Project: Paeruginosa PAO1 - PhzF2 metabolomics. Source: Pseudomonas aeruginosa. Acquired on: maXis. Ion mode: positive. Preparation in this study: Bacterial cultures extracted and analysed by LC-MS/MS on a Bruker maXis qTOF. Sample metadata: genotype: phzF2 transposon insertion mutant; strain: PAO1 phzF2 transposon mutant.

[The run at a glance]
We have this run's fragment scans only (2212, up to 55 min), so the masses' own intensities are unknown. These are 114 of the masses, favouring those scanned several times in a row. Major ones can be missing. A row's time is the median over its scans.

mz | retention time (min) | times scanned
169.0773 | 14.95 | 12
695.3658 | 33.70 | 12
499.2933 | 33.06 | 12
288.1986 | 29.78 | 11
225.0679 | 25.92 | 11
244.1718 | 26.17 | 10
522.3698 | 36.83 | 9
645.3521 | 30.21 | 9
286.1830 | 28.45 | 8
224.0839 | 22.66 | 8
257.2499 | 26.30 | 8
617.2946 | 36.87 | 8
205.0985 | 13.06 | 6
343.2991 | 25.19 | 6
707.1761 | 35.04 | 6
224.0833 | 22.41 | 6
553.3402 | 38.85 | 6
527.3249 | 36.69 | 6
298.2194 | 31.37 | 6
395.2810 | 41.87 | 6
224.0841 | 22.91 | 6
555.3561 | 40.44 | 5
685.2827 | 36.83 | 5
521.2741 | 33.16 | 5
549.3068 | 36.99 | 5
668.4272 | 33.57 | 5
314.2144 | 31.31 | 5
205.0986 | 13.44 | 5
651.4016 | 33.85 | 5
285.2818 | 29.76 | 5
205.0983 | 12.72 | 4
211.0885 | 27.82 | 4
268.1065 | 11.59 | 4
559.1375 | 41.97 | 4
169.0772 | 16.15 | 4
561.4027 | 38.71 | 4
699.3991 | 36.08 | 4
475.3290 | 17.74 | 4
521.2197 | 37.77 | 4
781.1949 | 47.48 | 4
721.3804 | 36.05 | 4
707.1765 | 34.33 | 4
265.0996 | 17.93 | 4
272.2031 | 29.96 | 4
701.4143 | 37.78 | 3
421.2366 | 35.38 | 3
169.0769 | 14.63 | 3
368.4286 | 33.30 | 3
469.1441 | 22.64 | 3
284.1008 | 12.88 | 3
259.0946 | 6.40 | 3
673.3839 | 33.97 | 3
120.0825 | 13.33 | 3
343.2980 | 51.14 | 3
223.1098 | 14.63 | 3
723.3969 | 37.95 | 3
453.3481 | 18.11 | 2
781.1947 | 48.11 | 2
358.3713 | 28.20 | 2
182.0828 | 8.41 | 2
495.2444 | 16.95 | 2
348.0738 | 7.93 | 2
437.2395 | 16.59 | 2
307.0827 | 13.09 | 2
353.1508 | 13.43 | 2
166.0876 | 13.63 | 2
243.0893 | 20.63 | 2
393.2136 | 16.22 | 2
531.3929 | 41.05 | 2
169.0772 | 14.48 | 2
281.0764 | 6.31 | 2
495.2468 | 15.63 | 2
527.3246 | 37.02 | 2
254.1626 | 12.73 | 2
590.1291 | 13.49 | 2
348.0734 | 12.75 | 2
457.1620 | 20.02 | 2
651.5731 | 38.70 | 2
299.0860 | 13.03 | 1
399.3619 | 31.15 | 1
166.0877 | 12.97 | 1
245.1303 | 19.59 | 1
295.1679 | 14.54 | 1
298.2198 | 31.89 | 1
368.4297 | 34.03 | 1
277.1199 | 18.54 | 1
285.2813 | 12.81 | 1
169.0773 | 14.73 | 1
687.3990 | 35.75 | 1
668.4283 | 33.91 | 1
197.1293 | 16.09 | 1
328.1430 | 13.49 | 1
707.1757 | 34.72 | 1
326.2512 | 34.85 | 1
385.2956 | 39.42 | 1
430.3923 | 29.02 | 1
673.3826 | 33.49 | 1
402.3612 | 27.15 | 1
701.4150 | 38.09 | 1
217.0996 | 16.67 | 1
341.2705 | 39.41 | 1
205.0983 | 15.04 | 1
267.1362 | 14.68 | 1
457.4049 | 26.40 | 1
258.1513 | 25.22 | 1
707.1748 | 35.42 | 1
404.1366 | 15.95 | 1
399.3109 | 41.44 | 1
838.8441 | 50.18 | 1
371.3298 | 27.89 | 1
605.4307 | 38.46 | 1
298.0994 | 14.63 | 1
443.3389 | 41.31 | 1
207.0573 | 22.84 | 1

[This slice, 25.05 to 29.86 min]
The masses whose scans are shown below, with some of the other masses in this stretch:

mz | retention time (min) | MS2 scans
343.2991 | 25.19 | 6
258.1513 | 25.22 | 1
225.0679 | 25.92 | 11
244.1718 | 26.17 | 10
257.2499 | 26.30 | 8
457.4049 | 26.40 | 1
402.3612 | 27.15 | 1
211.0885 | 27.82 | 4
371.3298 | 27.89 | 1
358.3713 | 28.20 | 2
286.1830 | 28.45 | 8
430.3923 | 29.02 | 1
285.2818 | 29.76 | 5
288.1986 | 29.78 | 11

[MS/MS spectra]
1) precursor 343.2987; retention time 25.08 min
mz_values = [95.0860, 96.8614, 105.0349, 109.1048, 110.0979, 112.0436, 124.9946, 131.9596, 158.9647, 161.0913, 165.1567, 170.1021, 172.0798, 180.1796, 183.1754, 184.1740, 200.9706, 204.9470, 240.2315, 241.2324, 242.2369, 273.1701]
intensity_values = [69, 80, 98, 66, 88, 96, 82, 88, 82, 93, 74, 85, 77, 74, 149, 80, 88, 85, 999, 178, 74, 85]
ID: Ion formula C19H39N2O3+; adduct and structure open. Estimated probability 0.98. Likely class: Carboxylic acids and derivatives.
Annotated peaks: 240.2315 C15H30NO+; 183.1754 C12H23O+; 161.0913 C6H13N2O3+; 110.0979 C7H12N+; 105.0349 C7H5O+; 95.0860 C7H11+

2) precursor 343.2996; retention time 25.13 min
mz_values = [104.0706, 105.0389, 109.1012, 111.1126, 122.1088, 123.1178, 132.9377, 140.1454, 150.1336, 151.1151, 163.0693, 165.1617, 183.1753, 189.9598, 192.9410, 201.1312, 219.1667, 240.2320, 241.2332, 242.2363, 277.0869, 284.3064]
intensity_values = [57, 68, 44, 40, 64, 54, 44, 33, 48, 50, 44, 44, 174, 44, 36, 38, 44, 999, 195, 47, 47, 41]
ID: Ion formula C19H39N2O3+; adduct and structure open. Estimated probability 1.00. Likely class: Carboxylic acids and derivatives.
Annotated peaks: 240.2320 C15H30NO+; 183.1753 C12H23O+; 123.1178 C9H15+; 109.1012 C8H13+; 104.0706 C4H10NO2+

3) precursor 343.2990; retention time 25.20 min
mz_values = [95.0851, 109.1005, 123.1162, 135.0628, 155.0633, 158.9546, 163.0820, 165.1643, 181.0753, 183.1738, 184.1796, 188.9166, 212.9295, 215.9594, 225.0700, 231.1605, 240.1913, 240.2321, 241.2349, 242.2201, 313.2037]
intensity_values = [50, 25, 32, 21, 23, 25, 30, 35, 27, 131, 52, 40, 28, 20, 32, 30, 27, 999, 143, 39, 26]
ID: Ion formula C19H39N2O3+; adduct and structure open. Estimated probability 1.00. Likely class: Carboxylic acids and derivatives.
Annotated peaks: 240.2321 C15H30NO+; 183.1738 C12H23O+; 95.0851 C7H11+

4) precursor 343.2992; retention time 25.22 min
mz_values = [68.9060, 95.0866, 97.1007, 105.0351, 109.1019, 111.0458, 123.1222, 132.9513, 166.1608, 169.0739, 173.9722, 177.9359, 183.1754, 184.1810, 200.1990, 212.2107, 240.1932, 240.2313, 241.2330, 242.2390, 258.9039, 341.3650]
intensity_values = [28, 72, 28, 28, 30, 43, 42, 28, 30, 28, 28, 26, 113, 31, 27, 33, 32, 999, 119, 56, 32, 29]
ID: Ion formula C19H39N2O3+; adduct and structure open. Estimated probability 1.00. Likely class: Carboxylic acids and derivatives.
Annotated peaks: 240.2313 C15H30NO+; 183.1754 C12H23O+; 95.0866 C7H11+

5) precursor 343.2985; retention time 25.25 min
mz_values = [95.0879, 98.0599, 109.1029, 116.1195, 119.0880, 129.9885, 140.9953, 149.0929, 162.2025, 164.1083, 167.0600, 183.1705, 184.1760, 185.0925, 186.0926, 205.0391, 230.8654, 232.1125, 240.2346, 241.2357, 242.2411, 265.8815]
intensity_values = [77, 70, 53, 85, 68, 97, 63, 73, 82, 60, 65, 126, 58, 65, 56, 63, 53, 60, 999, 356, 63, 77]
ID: Ion formula C19H39N2O3+; adduct and structure open. Estimated probability 1.00. Likely class: Carboxylic acids and derivatives.
Annotated peaks: 240.2346 C15H30NO+; 164.1083 C10H14NO+; 149.0929 C5H13N2O3+; 109.1029 C8H13+; 98.0599 C5H8NO+

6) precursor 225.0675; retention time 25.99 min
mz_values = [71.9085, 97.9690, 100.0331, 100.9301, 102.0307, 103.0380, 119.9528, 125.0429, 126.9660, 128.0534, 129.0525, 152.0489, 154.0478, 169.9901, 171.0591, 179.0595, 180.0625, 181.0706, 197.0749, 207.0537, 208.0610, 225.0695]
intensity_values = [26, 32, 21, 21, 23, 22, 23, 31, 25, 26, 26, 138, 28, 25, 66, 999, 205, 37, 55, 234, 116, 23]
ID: Neutral formula C13H8N2O2 ([M+H]+); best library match phenazine-1-carboxylic acid, SMILES O=C(O)c1cccc2nc3ccccc3nc12. Isomers are not excluded. Class: Organoheterocyclic compounds > Diazanaphthalenes.
Annotated peaks: 207.0537 C13H7N2O+; 179.0595 C12H7N2+; 152.0489 C11H6N+

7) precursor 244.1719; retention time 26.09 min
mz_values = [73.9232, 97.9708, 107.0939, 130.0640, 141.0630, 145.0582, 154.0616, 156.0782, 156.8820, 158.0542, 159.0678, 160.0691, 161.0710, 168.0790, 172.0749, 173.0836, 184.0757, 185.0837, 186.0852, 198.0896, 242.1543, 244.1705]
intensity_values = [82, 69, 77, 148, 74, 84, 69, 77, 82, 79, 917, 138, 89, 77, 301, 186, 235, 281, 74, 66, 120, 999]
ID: [M+H]+ of C16H21NO: HHQ, CCCCCCCc1cc(=O)c2ccccc2[nH]1. Estimated probability 0.92. Likely class: Quinolines and derivatives.
Annotated peaks: 244.1705 C16H22NO+ precursor; 172.0749 C11H10NO+; 130.0640 C9H8N+
Ranked candidates for C16H21NO [M+H]+: HHQ, CCCCCCCc1cc(=O)c2ccccc2[nH]1, p=0.92; something else, p=0.08

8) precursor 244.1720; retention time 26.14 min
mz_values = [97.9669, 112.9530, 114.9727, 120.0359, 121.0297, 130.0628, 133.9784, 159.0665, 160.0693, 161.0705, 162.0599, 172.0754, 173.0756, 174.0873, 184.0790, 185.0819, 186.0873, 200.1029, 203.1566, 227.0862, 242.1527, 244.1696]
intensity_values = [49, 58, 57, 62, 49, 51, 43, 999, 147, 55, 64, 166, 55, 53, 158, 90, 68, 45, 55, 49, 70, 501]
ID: [M+H]+ of C16H21NO: HHQ, CCCCCCCc1cc(=O)c2ccccc2[nH]1. Estimated probability 0.90. Likely class: Quinolines and derivatives.
Annotated peaks: 244.1696 C16H22NO+ precursor; 172.0754 C11H10NO+
Ranked candidates for C16H21NO [M+H]+: HHQ, CCCCCCCc1cc(=O)c2ccccc2[nH]1, p=0.90; something else, p=0.10

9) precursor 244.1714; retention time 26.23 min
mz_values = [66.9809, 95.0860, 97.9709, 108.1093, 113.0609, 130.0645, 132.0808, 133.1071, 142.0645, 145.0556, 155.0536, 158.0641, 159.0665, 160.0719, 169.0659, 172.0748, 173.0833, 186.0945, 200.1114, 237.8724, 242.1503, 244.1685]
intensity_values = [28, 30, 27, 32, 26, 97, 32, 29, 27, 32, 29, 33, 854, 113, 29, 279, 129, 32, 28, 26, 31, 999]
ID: [M+H]+ of C16H21NO: HHQ, CCCCCCCc1cc(=O)c2ccccc2[nH]1. Estimated probability 0.96. Likely class: Quinolines and derivatives.
Annotated peaks: 244.1685 C16H22NO+ precursor; 172.0748 C11H10NO+; 130.0645 C9H8N+
Ranked candidates for C16H21NO [M+H]+: HHQ, CCCCCCCc1cc(=O)c2ccccc2[nH]1, p=0.96; something else, p=0.04

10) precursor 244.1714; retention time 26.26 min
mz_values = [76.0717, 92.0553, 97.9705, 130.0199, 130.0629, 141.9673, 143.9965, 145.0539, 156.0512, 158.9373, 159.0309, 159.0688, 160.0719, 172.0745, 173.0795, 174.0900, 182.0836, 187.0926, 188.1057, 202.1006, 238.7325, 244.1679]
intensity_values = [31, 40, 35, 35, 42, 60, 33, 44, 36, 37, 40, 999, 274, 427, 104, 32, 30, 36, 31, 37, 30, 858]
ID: C16H22NO+; most likely C16H21NO as [M+H]+. No structure assigned. This scan alone may not settle the call. Estimated probability 0.82.
Annotated peaks: 244.1679 C16H22NO+ precursor; 172.0745 C11H10NO+
Ranked candidates for C16H21NO [M+H]+: HHQ, CCCCCCCc1cc(=O)c2ccccc2[nH]1, p=0.13; 2-(5-methylhexyl)-1H-quinolin-4-one, CC(C)CCCCc1cc(=O)c2ccccc2[nH]1, p=0.05; something else, p=0.82

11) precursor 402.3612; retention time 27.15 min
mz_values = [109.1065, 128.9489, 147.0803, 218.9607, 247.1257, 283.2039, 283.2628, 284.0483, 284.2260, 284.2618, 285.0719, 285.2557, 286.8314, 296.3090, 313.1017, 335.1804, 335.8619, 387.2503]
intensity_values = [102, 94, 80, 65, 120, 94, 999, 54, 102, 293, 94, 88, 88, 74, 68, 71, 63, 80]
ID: Tentative formulas, best first: C23H48NO4+ 0.11.

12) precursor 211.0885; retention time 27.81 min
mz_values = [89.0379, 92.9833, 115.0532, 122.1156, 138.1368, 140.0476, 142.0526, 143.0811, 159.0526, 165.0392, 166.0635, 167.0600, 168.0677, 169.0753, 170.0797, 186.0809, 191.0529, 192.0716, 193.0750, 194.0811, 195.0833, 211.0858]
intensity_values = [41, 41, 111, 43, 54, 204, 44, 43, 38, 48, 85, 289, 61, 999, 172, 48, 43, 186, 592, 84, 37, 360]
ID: Tentatively 1-acetyl beta carboline, CC(=O)c1nccc2c1[nH]c1ccccc12 (C13H10N2O, [M+H]+). This scan alone may not settle the call. Estimated probability 0.53.
Annotated peaks: 211.0858 C13H11N2O+ precursor; 193.0750 C13H9N2+; 169.0753 C11H9N2+; 167.0600 C11H7N2+; 115.0532 C9H7+; 89.0379 C7H5+
Ranked candidates for C13H10N2O [M+H]+: 1-acetyl beta carboline, CC(=O)c1nccc2c1[nH]c1ccccc12, p=0.53; 1-(9H-pyrido[3,4-b]indol-3-yl)ethanone, CC(=O)c1cc2c(cn1)[nH]c1ccccc12, p=0.04; something else, p=0.43

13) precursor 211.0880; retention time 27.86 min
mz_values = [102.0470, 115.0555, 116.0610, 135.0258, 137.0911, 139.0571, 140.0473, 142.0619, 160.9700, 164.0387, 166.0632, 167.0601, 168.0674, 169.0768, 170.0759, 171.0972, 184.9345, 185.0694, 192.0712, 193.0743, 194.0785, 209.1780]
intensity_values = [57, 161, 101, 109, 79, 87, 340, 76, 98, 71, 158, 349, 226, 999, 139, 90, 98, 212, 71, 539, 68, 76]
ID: [M+H]+ of C13H10N2O: 1-acetyl beta carboline, CC(=O)c1nccc2c1[nH]c1ccccc12. Estimated probability 0.90. Likely class: Harmala alkaloids.
Annotated peaks: 193.0743 C13H9N2+; 185.0694 C11H9N2O+; 169.0768 C11H9N2+; 167.0601 C11H7N2+; 115.0555 C9H7+
Ranked candidates for C13H10N2O [M+H]+: 1-acetyl beta carboline, CC(=O)c1nccc2c1[nH]c1ccccc12, p=0.90; something else, p=0.10

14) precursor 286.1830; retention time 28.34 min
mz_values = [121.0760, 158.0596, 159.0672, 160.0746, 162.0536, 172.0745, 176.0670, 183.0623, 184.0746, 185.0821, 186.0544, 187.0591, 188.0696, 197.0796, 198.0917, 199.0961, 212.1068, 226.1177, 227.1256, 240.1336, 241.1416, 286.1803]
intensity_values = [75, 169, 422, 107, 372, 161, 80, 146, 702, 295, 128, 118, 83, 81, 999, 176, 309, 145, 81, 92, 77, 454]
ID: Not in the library, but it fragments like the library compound (CCCCCCC=CCc1c(C)c(O)c2ccccc2[n+]1[O-]) offset by -14.0157 = -CH2. So [M+H]+ of C18H23NO2. The scaffold is a hypothesis.
Annotated peaks: 286.1803 C18H24NO2+ precursor; 212.1068 C14H14NO+; 198.0917 C13H12NO+; 188.0696 C11H10NO2+; 186.0544 C11H8NO2+; 184.0746 C12H10NO+; 172.0745 C11H10NO+; 162.0536 C9H8NO2+; 160.0746 C10H10NO+; 158.0596 C10H8NO+

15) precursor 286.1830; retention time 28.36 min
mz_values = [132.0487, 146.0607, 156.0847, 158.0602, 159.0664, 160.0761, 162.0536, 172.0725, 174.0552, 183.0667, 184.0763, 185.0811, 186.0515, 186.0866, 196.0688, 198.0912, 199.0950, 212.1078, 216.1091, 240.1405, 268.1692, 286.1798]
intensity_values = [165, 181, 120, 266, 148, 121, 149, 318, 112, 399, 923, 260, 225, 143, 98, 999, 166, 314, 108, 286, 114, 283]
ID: C18H23NO2, [M+H]+: CCCCCC=CCc1c(C)c(O)c2ccccc2[n+]1[O-] or an isomer (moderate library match).
Annotated peaks: 286.1798 C18H24NO2+ precursor; 268.1692 C18H22NO+; 240.1405 C16H18NO+; 212.1078 C14H14NO+; 198.0912 C13H12NO+; 184.0763 C12H10NO+; 174.0552 C10H8NO2+; 162.0536 C9H8NO2+; 160.0761 C10H10NO+; 158.0602 C10H8NO+; 146.0607 C9H8NO+

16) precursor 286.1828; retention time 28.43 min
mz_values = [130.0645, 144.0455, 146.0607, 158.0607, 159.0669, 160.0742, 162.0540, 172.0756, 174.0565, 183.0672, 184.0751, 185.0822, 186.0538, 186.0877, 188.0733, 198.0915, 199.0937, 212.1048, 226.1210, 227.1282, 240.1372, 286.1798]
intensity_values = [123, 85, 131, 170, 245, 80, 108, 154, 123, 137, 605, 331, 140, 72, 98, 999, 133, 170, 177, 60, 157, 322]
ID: Level 3: C18H23NO2 | [M+H]+ | CCCCCC=CCc1c(C)c(O)c2ccccc2[n+]1[O-] or isomer.
Annotated peaks: 286.1798 C18H24NO2+ precursor; 240.1372 C16H18NO+; 226.1210 C15H16NO+; 198.0915 C13H12NO+; 186.0538 C11H8NO2+; 184.0751 C12H10NO+; 174.0565 C10H8NO2+; 172.0756 C11H10NO+; 162.0540 C9H8NO2+; 158.0607 C10H8NO+; 146.0607 C9H8NO+; 144.0455 C9H6NO+; 130.0645 C9H8N+

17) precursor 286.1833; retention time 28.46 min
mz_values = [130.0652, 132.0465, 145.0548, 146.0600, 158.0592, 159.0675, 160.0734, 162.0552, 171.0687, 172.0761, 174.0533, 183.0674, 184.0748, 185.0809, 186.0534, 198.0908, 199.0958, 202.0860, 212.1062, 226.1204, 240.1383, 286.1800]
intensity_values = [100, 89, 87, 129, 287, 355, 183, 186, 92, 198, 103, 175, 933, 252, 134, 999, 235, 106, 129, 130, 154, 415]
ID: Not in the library, but it fragments like a known compound (CCCCCCC=CCc1c(C)c(O)c2ccccc2[n+]1[O-]) offset by -14.0157 = -CH2. Ion C18H24NO2+, neutral C18H23NO2. Suggests one CH2 fewer (demethylated form or lower homolog). The scaffold is a hypothesis.
Annotated peaks: 286.1800 C18H24NO2+ precursor; 240.1383 C16H18NO+; 212.1062 C14H14NO+; 202.0860 C12H12NO2+; 198.0908 C13H12NO+; 186.0534 C11H8NO2+; 184.0748 C12H10NO+; 172.0761 C11H10NO+; 162.0552 C9H8NO2+; 158.0592 C10H8NO+; 146.0600 C9H8NO+; 130.0652 C9H8N+

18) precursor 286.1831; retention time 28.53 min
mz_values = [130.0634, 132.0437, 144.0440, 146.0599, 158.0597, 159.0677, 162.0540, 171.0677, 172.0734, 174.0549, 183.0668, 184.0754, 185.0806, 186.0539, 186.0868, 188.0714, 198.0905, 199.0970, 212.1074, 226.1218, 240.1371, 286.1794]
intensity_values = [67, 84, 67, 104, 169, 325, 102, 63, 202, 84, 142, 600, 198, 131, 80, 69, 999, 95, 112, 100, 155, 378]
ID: Level 3: related to the [M+H]+ ion of a known compound, CCCCCCC=CCc1c(C)c(O)c2ccccc2[n+]1[O-], with -CH2 (-14.0157 Da). Formula C18H23NO2, [M+H]+. Reads as one CH2 fewer (demethylated form or lower homolog). The scaffold is a hypothesis.
Annotated peaks: 286.1794 C18H24NO2+ precursor; 240.1371 C16H18NO+; 226.1218 C15H16NO+; 212.1074 C14H14NO+; 198.0905 C13H12NO+; 188.0714 C11H10NO2+; 186.0539 C11H8NO2+; 184.0754 C12H10NO+; 174.0549 C10H8NO2+; 162.0540 C9H8NO2+; 158.0597 C10H8NO+; 146.0599 C9H8NO+; 144.0440 C9H6NO+; 132.0437 C8H6NO+

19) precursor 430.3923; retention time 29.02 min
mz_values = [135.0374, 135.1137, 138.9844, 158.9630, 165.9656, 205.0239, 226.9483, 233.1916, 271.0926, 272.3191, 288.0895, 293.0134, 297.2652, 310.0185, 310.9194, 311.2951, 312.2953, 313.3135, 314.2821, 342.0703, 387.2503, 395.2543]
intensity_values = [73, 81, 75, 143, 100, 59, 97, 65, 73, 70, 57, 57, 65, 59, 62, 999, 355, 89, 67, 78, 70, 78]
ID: Best ion formula, uncertain: C25H52NO4+. Estimated probability 0.66.
Annotated peaks: 311.2951 C20H39O2+; 233.1916 C16H25O+

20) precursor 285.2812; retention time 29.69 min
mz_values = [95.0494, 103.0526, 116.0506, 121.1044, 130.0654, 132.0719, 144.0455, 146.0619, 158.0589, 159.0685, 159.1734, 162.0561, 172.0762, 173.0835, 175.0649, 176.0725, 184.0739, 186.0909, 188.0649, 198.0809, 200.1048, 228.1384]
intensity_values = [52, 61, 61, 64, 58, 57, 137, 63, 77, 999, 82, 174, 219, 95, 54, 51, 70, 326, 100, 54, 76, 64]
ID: Unknown.

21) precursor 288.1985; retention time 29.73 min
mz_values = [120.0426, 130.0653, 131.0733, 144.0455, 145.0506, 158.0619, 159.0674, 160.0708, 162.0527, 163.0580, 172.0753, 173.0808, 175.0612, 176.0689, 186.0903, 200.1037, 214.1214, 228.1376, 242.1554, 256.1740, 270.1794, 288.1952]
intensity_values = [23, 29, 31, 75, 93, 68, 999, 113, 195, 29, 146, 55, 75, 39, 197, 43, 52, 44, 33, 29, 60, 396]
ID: Ion formula C18H26NO2+; adduct and structure open. Estimated probability 1.00. Likely class: Quinolines and derivatives.
Annotated peaks: 288.1952 C18H26NO2+ precursor; 228.1376 C15H18NO+; 214.1214 C14H16NO+; 186.0903 C12H12NO+; 172.0753 C11H10NO+; 144.0455 C9H6NO+

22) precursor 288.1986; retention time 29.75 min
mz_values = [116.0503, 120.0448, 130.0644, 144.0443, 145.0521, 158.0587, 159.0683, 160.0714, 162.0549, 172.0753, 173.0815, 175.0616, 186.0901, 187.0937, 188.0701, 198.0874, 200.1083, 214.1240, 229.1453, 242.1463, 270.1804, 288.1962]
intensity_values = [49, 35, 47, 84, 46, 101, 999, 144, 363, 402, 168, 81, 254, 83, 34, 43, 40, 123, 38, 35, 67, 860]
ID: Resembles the [M+H]+ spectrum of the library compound (CCCCCCCCCc1c(C)c(O)c2ccccc2[n+]1[O-], m/z 302.2115); the precursor differs by -CH2. Ion C18H26NO2+, neutral C18H25NO2. Treat the relationship as a lead only.
Annotated peaks: 288.1962 C18H26NO2+ precursor; 214.1240 C14H16NO+; 200.1083 C13H14NO+; 188.0701 C11H10NO2+; 186.0901 C12H12NO+; 172.0753 C11H10NO+; 162.0549 C9H8NO2+; 158.0587 C10H8NO+; 144.0443 C9H6NO+; 130.0644 C9H8N+; 120.0448 C7H6NO+; 116.0503 C8H6N+

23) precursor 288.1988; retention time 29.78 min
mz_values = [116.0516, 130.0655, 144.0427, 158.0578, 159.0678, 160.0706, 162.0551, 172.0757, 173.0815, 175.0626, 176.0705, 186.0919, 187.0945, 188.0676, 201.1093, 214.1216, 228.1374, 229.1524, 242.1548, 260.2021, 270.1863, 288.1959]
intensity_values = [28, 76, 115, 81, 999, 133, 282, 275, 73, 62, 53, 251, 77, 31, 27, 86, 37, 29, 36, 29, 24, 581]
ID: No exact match. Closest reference: a known compound, CCCCCC=CCc1c(C)c(O)c2ccccc2[n+]1[O-] ([M+H]+ 286.1802), shifted by +2.0157 (+H2). So [M+H]+ of C18H25NO2. Most simply two more hydrogens (a reduced form), position undetermined. Treat the relationship as a lead only.
Annotated peaks: 288.1959 C18H26NO2+ precursor; 270.1863 C18H24NO+; 242.1548 C16H20NO+; 228.1374 C15H18NO+; 214.1216 C14H16NO+; 186.0919 C12H12NO+; 176.0705 C10H10NO2+; 172.0757 C11H10NO+; 162.0551 C9H8NO2+; 130.0655 C9H8N+

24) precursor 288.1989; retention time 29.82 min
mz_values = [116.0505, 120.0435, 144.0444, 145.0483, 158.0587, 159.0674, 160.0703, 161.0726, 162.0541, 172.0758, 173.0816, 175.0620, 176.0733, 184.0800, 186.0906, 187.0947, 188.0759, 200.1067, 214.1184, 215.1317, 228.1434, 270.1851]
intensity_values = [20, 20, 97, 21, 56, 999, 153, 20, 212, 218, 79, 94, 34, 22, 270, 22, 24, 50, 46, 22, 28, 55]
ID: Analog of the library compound (CCCCCCCCCc1c(C)c(O)c2ccccc2[n+]1[O-]); mass difference -14.0157, -CH2. That gives C18H25NO2 ([M+H]+). Reads as one CH2 fewer (demethylated form or lower homolog). Treat the relationship as a lead only.
Annotated peaks: 270.1851 C18H24NO+; 200.1067 C13H14NO+; 186.0906 C12H12NO+; 172.0758 C11H10NO+; 162.0541 C9H8NO2+; 158.0587 C10H8NO+; 144.0444 C9H6NO+; 120.0435 C7H6NO+; 116.0505 C8H6N+

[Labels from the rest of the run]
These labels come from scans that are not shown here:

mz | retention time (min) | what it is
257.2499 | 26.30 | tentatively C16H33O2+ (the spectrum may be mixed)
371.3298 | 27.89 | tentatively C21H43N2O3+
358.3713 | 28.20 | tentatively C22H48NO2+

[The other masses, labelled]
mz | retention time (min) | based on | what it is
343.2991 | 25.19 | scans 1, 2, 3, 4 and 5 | C19H39N2O3+
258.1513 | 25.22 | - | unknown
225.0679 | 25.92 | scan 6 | putatively phenazine-1-carboxylic acid, C13H8N2O2 [M+H]+
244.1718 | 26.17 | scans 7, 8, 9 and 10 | HHQ, C16H21NO [M+H]+
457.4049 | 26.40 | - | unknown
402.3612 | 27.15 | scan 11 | unknown
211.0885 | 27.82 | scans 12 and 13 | 1-acetyl beta carboline, C13H10N2O [M+H]+
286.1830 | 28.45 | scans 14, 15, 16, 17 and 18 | tentatively CCCCCC=CCc1c(C)c(O)c2ccccc2[n+]1[O-] or an isomer, C18H23NO2 [M+H]+
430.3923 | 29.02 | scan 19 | tentatively C25H52NO4+
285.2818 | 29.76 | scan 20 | unknown
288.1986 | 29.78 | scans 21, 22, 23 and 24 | probably C18H25NO2 [M+H]+